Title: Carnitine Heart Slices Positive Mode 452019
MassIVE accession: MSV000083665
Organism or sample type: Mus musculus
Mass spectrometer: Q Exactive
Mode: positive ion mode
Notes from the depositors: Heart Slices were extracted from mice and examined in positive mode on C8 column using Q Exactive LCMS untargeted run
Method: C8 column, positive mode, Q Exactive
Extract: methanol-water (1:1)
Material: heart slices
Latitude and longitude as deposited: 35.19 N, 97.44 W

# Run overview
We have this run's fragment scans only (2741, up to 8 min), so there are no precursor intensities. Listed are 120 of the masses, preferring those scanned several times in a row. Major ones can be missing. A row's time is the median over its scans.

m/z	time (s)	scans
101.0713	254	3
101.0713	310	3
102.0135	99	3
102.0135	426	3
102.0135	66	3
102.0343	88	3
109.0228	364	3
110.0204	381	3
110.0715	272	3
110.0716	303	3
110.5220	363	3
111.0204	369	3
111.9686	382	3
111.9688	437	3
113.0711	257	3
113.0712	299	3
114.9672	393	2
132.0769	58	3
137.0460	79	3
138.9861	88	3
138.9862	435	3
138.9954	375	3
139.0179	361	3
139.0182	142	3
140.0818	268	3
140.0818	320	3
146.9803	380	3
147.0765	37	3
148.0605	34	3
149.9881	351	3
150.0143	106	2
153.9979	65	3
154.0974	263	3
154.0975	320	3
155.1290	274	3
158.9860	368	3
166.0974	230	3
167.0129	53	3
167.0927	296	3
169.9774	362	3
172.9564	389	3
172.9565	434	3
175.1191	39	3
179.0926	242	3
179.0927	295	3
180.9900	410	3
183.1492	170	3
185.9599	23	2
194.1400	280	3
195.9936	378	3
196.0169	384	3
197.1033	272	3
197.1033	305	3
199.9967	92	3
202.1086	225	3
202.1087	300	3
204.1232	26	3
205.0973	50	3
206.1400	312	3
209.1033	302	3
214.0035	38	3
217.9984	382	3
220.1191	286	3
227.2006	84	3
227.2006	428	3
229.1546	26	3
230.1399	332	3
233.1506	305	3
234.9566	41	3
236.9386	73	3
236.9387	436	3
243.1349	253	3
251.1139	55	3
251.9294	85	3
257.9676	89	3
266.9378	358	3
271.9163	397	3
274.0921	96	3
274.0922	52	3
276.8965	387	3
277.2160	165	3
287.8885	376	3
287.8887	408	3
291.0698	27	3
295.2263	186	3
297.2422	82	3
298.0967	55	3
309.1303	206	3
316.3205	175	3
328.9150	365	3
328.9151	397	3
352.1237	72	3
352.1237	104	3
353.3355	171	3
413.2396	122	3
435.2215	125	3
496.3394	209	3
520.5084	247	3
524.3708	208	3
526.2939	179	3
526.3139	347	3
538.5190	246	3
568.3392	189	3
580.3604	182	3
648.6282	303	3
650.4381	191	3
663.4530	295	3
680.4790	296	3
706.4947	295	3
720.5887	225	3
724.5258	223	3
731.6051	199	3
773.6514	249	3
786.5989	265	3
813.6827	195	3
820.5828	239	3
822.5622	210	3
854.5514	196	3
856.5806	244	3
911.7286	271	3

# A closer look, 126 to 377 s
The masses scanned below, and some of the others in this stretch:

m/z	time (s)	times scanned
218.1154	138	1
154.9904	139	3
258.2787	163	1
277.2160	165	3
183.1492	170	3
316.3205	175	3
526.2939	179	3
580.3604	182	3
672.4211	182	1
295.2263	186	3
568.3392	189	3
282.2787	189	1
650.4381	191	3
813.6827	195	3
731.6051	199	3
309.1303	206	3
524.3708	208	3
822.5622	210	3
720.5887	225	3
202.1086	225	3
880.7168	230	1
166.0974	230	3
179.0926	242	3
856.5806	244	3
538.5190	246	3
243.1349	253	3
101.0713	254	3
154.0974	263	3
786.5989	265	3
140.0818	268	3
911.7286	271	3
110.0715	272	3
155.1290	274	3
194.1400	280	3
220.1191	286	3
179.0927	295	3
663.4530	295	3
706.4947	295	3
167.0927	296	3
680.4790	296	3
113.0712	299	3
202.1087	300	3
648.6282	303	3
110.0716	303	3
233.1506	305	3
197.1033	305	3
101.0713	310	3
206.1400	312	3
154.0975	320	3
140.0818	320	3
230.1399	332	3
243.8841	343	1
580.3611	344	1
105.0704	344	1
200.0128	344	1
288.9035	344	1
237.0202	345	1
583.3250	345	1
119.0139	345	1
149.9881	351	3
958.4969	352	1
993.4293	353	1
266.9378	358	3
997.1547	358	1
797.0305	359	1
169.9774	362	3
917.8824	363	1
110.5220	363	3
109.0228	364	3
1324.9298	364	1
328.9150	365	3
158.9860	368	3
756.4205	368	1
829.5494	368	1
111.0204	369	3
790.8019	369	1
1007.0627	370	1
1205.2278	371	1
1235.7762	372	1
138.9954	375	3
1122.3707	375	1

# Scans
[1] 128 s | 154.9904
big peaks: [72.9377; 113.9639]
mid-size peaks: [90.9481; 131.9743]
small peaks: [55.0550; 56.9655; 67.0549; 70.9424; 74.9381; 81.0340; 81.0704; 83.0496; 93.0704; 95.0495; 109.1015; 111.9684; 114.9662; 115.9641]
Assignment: Probably not a sample metabolite as such: iron adduct ion, FeC4H7N2O+. Estimated probability 0.94.

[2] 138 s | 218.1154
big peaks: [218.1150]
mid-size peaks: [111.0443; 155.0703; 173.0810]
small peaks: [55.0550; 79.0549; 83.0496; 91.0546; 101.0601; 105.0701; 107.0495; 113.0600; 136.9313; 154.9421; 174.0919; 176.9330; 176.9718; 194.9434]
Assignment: The ion is C11H17NNaO2+. This ion alone may not settle the call. Estimated probability 0.96.
Peak formulas, by exact mass:
m/z 218.1150 C11H17NNaO2+ (precursor)
m/z 173.0810 C9H12NNaO+•
m/z 113.0600 C6H9O2+
m/z 111.0443 C6H7O2+
m/z 107.0495 C7H7O+
m/z 105.0701 C8H9+
m/z 101.0601 C5H9O2+
m/z 91.0546 C7H7+
m/z 83.0496 C5H7O+
m/z 79.0549 C6H7+
m/z 55.0550 C4H7+

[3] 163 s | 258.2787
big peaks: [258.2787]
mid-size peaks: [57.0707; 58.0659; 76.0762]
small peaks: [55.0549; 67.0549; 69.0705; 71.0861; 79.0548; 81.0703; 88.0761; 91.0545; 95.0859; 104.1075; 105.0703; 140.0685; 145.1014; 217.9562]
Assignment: Tentative composition C16H36NO+. Estimated probability 0.83.
Peak formulas, by exact mass:
m/z 258.2787 C16H36NO+ (precursor)
m/z 95.0859 C7H11+
m/z 81.0703 C6H9+
m/z 71.0861 C5H11+
m/z 69.0705 C5H9+
m/z 67.0549 C5H7+
m/z 57.0707 C4H9+
m/z 55.0549 C4H7+

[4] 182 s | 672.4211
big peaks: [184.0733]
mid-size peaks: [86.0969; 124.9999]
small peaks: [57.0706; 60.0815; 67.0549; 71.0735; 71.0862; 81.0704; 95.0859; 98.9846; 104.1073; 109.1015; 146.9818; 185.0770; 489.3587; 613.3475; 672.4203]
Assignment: The ion is C35H63NO9P+. Estimated probability 0.96.
Peak formulas, by exact mass:
m/z 672.4203 C35H63NO9P+ (precursor)
m/z 184.0733 C5H15NO4P+
m/z 124.9999 C2H6O4P+
m/z 104.1073 C5H14NO+
m/z 86.0969 C5H12N+
m/z 67.0549 C5H7+
m/z 60.0815 C3H10N+

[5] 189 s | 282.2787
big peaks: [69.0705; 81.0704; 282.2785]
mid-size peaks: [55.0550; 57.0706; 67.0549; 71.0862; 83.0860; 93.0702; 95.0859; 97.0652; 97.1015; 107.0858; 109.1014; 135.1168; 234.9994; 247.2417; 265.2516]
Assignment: The ion is C18H36NO+. Possibly formed in the source. Estimated probability 1.00.
Peak formulas, by exact mass:
m/z 282.2785 C18H36NO+ (precursor)
m/z 247.2417 C18H31+ loss of H2O + NH3
m/z 135.1168 C10H15+
m/z 109.1014 C8H13+
m/z 107.0858 C8H11+
m/z 97.1015 C7H13+
m/z 97.0652 C6H9O+
m/z 95.0859 C7H11+
m/z 93.0702 C7H9+
m/z 83.0860 C6H11+
m/z 81.0704 C6H9+
m/z 71.0862 C5H11+
m/z 69.0705 C5H9+
m/z 67.0549 C5H7+
m/z 57.0706 C4H9+
m/z 55.0550 C4H7+

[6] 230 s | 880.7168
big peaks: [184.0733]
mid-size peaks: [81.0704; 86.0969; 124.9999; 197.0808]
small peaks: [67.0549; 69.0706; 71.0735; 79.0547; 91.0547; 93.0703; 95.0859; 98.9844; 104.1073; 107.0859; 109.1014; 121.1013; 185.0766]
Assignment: ether phosphatidylcholine; PC O-44:4; C52H98NO7P; [M+H]+.
Peak formulas, by exact mass:
m/z 197.0808 C10H13O4+
m/z 184.0733 C5H15NO4P+
m/z 124.9999 C2H6O4P+
m/z 109.1014 C8H13+
m/z 104.1073 C5H14NO+
m/z 95.0859 C7H11+
m/z 93.0703 C7H9+
m/z 91.0547 C7H7+
m/z 86.0969 C5H12N+
m/z 81.0704 C6H9+
m/z 67.0549 C5H7+

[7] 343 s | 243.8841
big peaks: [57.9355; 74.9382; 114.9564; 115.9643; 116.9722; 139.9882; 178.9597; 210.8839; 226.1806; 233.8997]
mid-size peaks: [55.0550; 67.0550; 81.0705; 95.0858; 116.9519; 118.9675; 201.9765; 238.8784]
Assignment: Reads as inorganic or metal-containing ion. Estimated probability 0.80.

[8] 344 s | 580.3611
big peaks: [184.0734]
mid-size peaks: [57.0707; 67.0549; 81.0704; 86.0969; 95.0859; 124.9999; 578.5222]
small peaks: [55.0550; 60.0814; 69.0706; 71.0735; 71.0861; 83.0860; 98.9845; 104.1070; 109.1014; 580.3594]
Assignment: Ion C28H55NO9P+, likely [M+H]+ of C28H54NO9P; structure open. Estimated probability 0.78.
Peak formulas, by exact mass:
m/z 580.3594 C28H55NO9P+ (precursor)
m/z 184.0734 C5H15NO4P+
m/z 124.9999 C2H6O4P+
m/z 109.1014 C8H13+
m/z 104.1070 C5H14NO+
m/z 98.9845 H4O4P+
m/z 95.0859 C7H11+
m/z 86.0969 C5H12N+
m/z 83.0860 C6H11+
m/z 81.0704 C6H9+
m/z 71.0861 C5H11+
m/z 69.0706 C5H9+
m/z 67.0549 C5H7+
m/z 60.0814 C3H10N+
m/z 57.0707 C4H9+
m/z 55.0550 C4H7+

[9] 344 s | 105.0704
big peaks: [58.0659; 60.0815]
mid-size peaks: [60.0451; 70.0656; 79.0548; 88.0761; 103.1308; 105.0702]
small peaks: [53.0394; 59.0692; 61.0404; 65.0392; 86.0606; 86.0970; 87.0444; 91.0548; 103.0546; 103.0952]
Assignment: Fragments with one fitting formula: 103.0546 C8H7+, 79.0548 C6H7+.

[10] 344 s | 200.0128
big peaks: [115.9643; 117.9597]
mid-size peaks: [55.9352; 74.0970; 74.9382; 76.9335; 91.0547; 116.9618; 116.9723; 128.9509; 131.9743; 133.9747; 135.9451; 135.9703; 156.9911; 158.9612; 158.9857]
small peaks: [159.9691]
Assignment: Reads as inorganic or metal-containing ion. Estimated probability 0.80.

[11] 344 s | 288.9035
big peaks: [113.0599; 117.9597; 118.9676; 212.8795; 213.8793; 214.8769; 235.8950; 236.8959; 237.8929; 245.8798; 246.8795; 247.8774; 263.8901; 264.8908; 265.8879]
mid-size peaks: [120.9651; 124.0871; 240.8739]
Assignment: Reads as inorganic or metal-containing ion. Estimated probability 0.80.

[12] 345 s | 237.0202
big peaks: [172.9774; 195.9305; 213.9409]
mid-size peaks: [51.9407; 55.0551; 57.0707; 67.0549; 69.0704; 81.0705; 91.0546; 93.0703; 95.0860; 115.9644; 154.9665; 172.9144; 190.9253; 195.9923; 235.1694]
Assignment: Reads as inorganic or metal-containing ion. A better scan would help confirm this. Estimated probability 0.78.

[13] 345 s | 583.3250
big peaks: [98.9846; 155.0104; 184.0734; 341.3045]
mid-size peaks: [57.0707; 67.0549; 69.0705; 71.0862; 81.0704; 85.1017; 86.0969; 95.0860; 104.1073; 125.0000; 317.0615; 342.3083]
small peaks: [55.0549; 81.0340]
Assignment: Fragments with one fitting formula: 104.1073 C5H14NO+, 95.0860 C7H11+, 86.0969 C5H12N+, 85.1017 C6H13+, 81.0704 C6H9+, 81.0340 C5H5O+, 71.0862 C5H11+, 69.0705 C5H9+, 67.0549 C5H7+, 57.0707 C4H9+, 55.0549 C4H7+.

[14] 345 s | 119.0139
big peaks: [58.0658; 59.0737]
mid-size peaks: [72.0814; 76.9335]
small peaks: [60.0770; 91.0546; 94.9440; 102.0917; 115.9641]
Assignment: Unknown.

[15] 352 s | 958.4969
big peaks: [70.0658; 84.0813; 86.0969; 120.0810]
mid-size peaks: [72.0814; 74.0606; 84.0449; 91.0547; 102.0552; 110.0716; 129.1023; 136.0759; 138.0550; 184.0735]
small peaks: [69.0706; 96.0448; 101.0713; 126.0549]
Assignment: Fragments with one fitting formula: 136.0759 C8H10NO+, 120.0810 C8H10N+, 110.0716 C5H8N3+, 102.0552 C4H8NO2+, 101.0713 C4H9N2O+, 96.0448 C5H6NO+, 91.0547 C7H7+, 86.0969 C5H12N+, 84.0813 C5H10N+, 84.0449 C4H6NO+, 74.0606 C3H8NO+, 72.0814 C4H10N+, 70.0658 C4H8N+, 69.0706 C5H9+.

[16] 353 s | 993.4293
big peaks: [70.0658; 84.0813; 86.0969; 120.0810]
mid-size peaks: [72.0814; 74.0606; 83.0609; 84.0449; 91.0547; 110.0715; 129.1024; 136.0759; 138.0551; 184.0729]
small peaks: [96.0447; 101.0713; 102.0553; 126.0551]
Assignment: Fragments with one fitting formula: 136.0759 C8H10NO+, 129.1024 C6H13N2O+, 120.0810 C8H10N+, 110.0715 C5H8N3+, 102.0553 C4H8NO2+, 101.0713 C4H9N2O+, 96.0447 C5H6NO+, 91.0547 C7H7+, 86.0969 C5H12N+, 84.0813 C5H10N+, 84.0449 C4H6NO+, 83.0609 C4H7N2+, 74.0606 C3H8NO+, 72.0814 C4H10N+, 70.0658 C4H8N+.

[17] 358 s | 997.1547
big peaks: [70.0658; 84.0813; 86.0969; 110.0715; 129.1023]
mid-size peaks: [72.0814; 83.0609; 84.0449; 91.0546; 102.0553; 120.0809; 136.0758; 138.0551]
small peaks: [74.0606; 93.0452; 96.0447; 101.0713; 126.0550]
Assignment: Fragments with one fitting formula: 120.0809 C8H10N+, 110.0715 C5H8N3+, 102.0553 C4H8NO2+, 101.0713 C4H9N2O+, 96.0447 C5H6NO+, 93.0452 C5H5N2+, 91.0546 C7H7+, 86.0969 C5H12N+, 84.0813 C5H10N+, 84.0449 C4H6NO+, 83.0609 C4H7N2+, 74.0606 C3H8NO+, 72.0814 C4H10N+, 70.0658 C4H8N+.

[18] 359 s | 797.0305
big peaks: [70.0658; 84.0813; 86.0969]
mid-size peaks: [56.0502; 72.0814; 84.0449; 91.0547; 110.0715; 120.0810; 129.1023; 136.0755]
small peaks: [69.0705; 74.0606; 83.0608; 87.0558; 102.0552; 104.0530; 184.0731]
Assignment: Fragments with one fitting formula: 120.0810 C8H10N+, 110.0715 C5H8N3+, 102.0552 C4H8NO2+, 91.0547 C7H7+, 87.0558 C3H7N2O+, 86.0969 C5H12N+, 84.0813 C5H10N+, 84.0449 C4H6NO+, 83.0608 C4H7N2+, 74.0606 C3H8NO+, 72.0814 C4H10N+, 70.0658 C4H8N+, 69.0705 C5H9+, 56.0502 C3H6N+.

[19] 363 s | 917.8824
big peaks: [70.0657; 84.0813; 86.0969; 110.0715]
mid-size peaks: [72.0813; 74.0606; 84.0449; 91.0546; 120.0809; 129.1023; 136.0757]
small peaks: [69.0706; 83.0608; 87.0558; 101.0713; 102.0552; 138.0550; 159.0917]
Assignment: Fragments with one fitting formula: 159.0917 C10H11N2+, 120.0809 C8H10N+, 110.0715 C5H8N3+, 102.0552 C4H8NO2+, 101.0713 C4H9N2O+, 91.0546 C7H7+, 87.0558 C3H7N2O+, 86.0969 C5H12N+, 84.0813 C5H10N+, 84.0449 C4H6NO+, 83.0608 C4H7N2+, 74.0606 C3H8NO+, 72.0813 C4H10N+, 70.0657 C4H8N+, 69.0706 C5H9+.

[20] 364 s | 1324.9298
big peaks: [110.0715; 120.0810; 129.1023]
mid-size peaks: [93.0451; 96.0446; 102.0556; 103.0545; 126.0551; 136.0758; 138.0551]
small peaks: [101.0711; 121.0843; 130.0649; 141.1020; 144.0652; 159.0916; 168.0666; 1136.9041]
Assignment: Fragments with one fitting formula: 168.0666 C8H10NO3+, 159.0916 C10H11N2+, 130.0649 C9H8N+, 126.0551 C6H8NO2+, 120.0810 C8H10N+, 110.0715 C5H8N3+, 103.0545 C8H7+, 102.0556 C4H8NO2+, 101.0711 C4H9N2O+, 96.0446 C5H6NO+, 93.0451 C5H5N2+.

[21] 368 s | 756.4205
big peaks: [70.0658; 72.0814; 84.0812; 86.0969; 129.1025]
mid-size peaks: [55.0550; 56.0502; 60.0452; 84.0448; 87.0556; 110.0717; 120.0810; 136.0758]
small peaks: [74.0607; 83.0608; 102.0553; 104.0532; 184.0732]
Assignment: Fragments with one fitting formula: 129.1025 C6H13N2O+, 120.0810 C8H10N+, 110.0717 C5H8N3+, 102.0553 C4H8NO2+, 87.0556 C3H7N2O+, 86.0969 C5H12N+, 84.0812 C5H10N+, 84.0448 C4H6NO+, 83.0608 C4H7N2+, 74.0607 C3H8NO+, 72.0814 C4H10N+, 70.0658 C4H8N+, 60.0452 C2H6NO+, 56.0502 C3H6N+, 55.0550 C4H7+.

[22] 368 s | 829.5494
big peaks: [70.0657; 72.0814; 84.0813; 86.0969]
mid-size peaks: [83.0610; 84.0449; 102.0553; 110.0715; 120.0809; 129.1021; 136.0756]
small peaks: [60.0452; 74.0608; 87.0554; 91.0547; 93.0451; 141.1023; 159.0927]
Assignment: Fragments with one fitting formula: 159.0927 C10H11N2+, 120.0809 C8H10N+, 110.0715 C5H8N3+, 102.0553 C4H8NO2+, 91.0547 C7H7+, 86.0969 C5H12N+, 84.0813 C5H10N+, 84.0449 C4H6NO+, 83.0610 C4H7N2+, 74.0608 C3H8NO+, 72.0814 C4H10N+, 70.0657 C4H8N+.

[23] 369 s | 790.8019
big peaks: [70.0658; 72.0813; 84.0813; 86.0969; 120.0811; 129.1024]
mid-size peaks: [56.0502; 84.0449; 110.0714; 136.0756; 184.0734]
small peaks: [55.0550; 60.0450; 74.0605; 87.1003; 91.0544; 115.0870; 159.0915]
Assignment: Fragments with one fitting formula: 159.0915 C10H11N2+, 129.1024 C6H13N2O+, 120.0811 C8H10N+, 115.0870 C5H11N2O+, 110.0714 C5H8N3+, 91.0544 C7H7+, 86.0969 C5H12N+, 84.0813 C5H10N+, 84.0449 C4H6NO+, 74.0605 C3H8NO+, 72.0813 C4H10N+, 70.0658 C4H8N+, 60.0450 C2H6NO+, 56.0502 C3H6N+, 55.0550 C4H7+.

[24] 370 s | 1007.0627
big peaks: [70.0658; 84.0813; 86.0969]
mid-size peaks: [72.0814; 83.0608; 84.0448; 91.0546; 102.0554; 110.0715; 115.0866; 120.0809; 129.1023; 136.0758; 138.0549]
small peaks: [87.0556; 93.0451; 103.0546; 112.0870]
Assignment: Fragments with one fitting formula: 120.0809 C8H10N+, 115.0866 C5H11N2O+, 112.0870 C5H10N3+, 110.0715 C5H8N3+, 102.0554 C4H8NO2+, 91.0546 C7H7+, 86.0969 C5H12N+, 84.0813 C5H10N+, 84.0448 C4H6NO+, 83.0608 C4H7N2+, 72.0814 C4H10N+, 70.0658 C4H8N+.

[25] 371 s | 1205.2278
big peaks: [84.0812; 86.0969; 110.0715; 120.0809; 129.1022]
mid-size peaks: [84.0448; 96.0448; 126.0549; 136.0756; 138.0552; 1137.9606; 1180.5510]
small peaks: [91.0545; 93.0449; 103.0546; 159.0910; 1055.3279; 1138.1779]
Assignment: Fragments with one fitting formula: 138.0552 C7H8NO2+, 120.0809 C8H10N+, 110.0715 C5H8N3+, 103.0546 C8H7+, 96.0448 C5H6NO+, 93.0449 C5H5N2+, 91.0545 C7H7+, 86.0969 C5H12N+, 84.0812 C5H10N+, 84.0448 C4H6NO+.

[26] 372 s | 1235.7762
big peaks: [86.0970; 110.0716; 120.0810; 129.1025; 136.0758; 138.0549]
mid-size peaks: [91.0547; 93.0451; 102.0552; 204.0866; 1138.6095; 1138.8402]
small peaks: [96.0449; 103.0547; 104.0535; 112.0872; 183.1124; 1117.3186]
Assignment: Fragments with one fitting formula: 129.1025 C6H13N2O+, 120.0810 C8H10N+, 112.0872 C5H10N3+, 110.0716 C5H8N3+, 103.0547 C8H7+, 102.0552 C4H8NO2+, 96.0449 C5H6NO+, 93.0451 C5H5N2+, 91.0547 C7H7+, 86.0970 C5H12N+.

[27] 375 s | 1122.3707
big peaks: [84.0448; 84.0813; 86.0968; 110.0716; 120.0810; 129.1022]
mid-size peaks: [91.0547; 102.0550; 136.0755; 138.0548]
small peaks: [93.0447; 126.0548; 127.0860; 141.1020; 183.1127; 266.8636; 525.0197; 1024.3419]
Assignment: Fragments with one fitting formula: 120.0810 C8H10N+, 110.0716 C5H8N3+, 102.0550 C4H8NO2+, 93.0447 C5H5N2+, 91.0547 C7H7+, 86.0968 C5H12N+, 84.0813 C5H10N+, 84.0448 C4H6NO+.

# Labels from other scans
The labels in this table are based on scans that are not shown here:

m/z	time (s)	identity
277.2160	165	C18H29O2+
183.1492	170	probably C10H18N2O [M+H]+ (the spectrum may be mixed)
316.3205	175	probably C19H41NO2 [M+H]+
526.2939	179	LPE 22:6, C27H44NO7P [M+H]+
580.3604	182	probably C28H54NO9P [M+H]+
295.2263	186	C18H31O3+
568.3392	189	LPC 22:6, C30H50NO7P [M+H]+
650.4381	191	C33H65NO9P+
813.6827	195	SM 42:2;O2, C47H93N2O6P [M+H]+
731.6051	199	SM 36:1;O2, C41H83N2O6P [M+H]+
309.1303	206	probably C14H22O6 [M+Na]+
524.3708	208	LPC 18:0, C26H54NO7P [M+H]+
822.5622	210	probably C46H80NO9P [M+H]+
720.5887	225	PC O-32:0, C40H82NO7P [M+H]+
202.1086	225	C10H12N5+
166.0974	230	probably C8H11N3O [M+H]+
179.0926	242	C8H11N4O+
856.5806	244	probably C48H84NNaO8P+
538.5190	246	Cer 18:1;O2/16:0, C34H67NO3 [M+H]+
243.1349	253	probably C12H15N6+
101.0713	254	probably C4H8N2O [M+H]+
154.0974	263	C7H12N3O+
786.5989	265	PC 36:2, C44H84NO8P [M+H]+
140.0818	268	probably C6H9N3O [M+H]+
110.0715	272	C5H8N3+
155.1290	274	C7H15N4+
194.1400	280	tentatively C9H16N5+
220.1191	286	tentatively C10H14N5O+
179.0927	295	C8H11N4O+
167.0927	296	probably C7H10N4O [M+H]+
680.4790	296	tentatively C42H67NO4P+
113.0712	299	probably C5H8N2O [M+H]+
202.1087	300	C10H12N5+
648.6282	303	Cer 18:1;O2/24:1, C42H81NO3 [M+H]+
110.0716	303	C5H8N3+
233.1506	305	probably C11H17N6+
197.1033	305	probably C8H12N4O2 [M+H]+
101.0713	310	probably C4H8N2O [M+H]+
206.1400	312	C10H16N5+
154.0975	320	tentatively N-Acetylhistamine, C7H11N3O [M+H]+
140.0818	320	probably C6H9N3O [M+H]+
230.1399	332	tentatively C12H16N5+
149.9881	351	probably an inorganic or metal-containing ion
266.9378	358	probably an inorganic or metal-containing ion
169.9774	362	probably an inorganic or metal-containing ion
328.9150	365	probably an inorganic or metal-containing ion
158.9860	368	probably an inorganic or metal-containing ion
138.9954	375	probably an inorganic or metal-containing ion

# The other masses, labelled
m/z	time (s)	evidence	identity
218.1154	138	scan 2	probably C11H17NNaO2+
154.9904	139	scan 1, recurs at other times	probably an iron adduct ion (perhaps background, or a peak's tail)
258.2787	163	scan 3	tentatively C16H36NO+
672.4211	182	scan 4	C35H63NO9P+
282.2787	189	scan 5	C18H36NO+
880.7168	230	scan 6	PC O-44:4, C52H98NO7P [M+H]+
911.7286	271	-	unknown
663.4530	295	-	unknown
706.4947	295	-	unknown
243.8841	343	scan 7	probably an inorganic or metal-containing ion
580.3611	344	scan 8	probably C28H54NO9P [M+H]+
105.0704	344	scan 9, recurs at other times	unknown (perhaps background, or a peak's tail)
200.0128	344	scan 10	probably an inorganic or metal-containing ion
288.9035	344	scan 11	probably an inorganic or metal-containing ion
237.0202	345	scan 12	probably an inorganic or metal-containing ion
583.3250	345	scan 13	unknown
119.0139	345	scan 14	unknown
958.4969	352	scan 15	unknown
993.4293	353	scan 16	unknown
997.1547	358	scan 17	unknown
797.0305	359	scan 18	unknown
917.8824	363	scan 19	unknown
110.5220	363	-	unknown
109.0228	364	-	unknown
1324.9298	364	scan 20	unknown
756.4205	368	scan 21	unknown
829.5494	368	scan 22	unknown
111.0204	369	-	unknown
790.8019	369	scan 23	unknown
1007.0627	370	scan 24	unknown
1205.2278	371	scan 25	unknown
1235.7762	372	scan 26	unknown
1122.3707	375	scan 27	unknown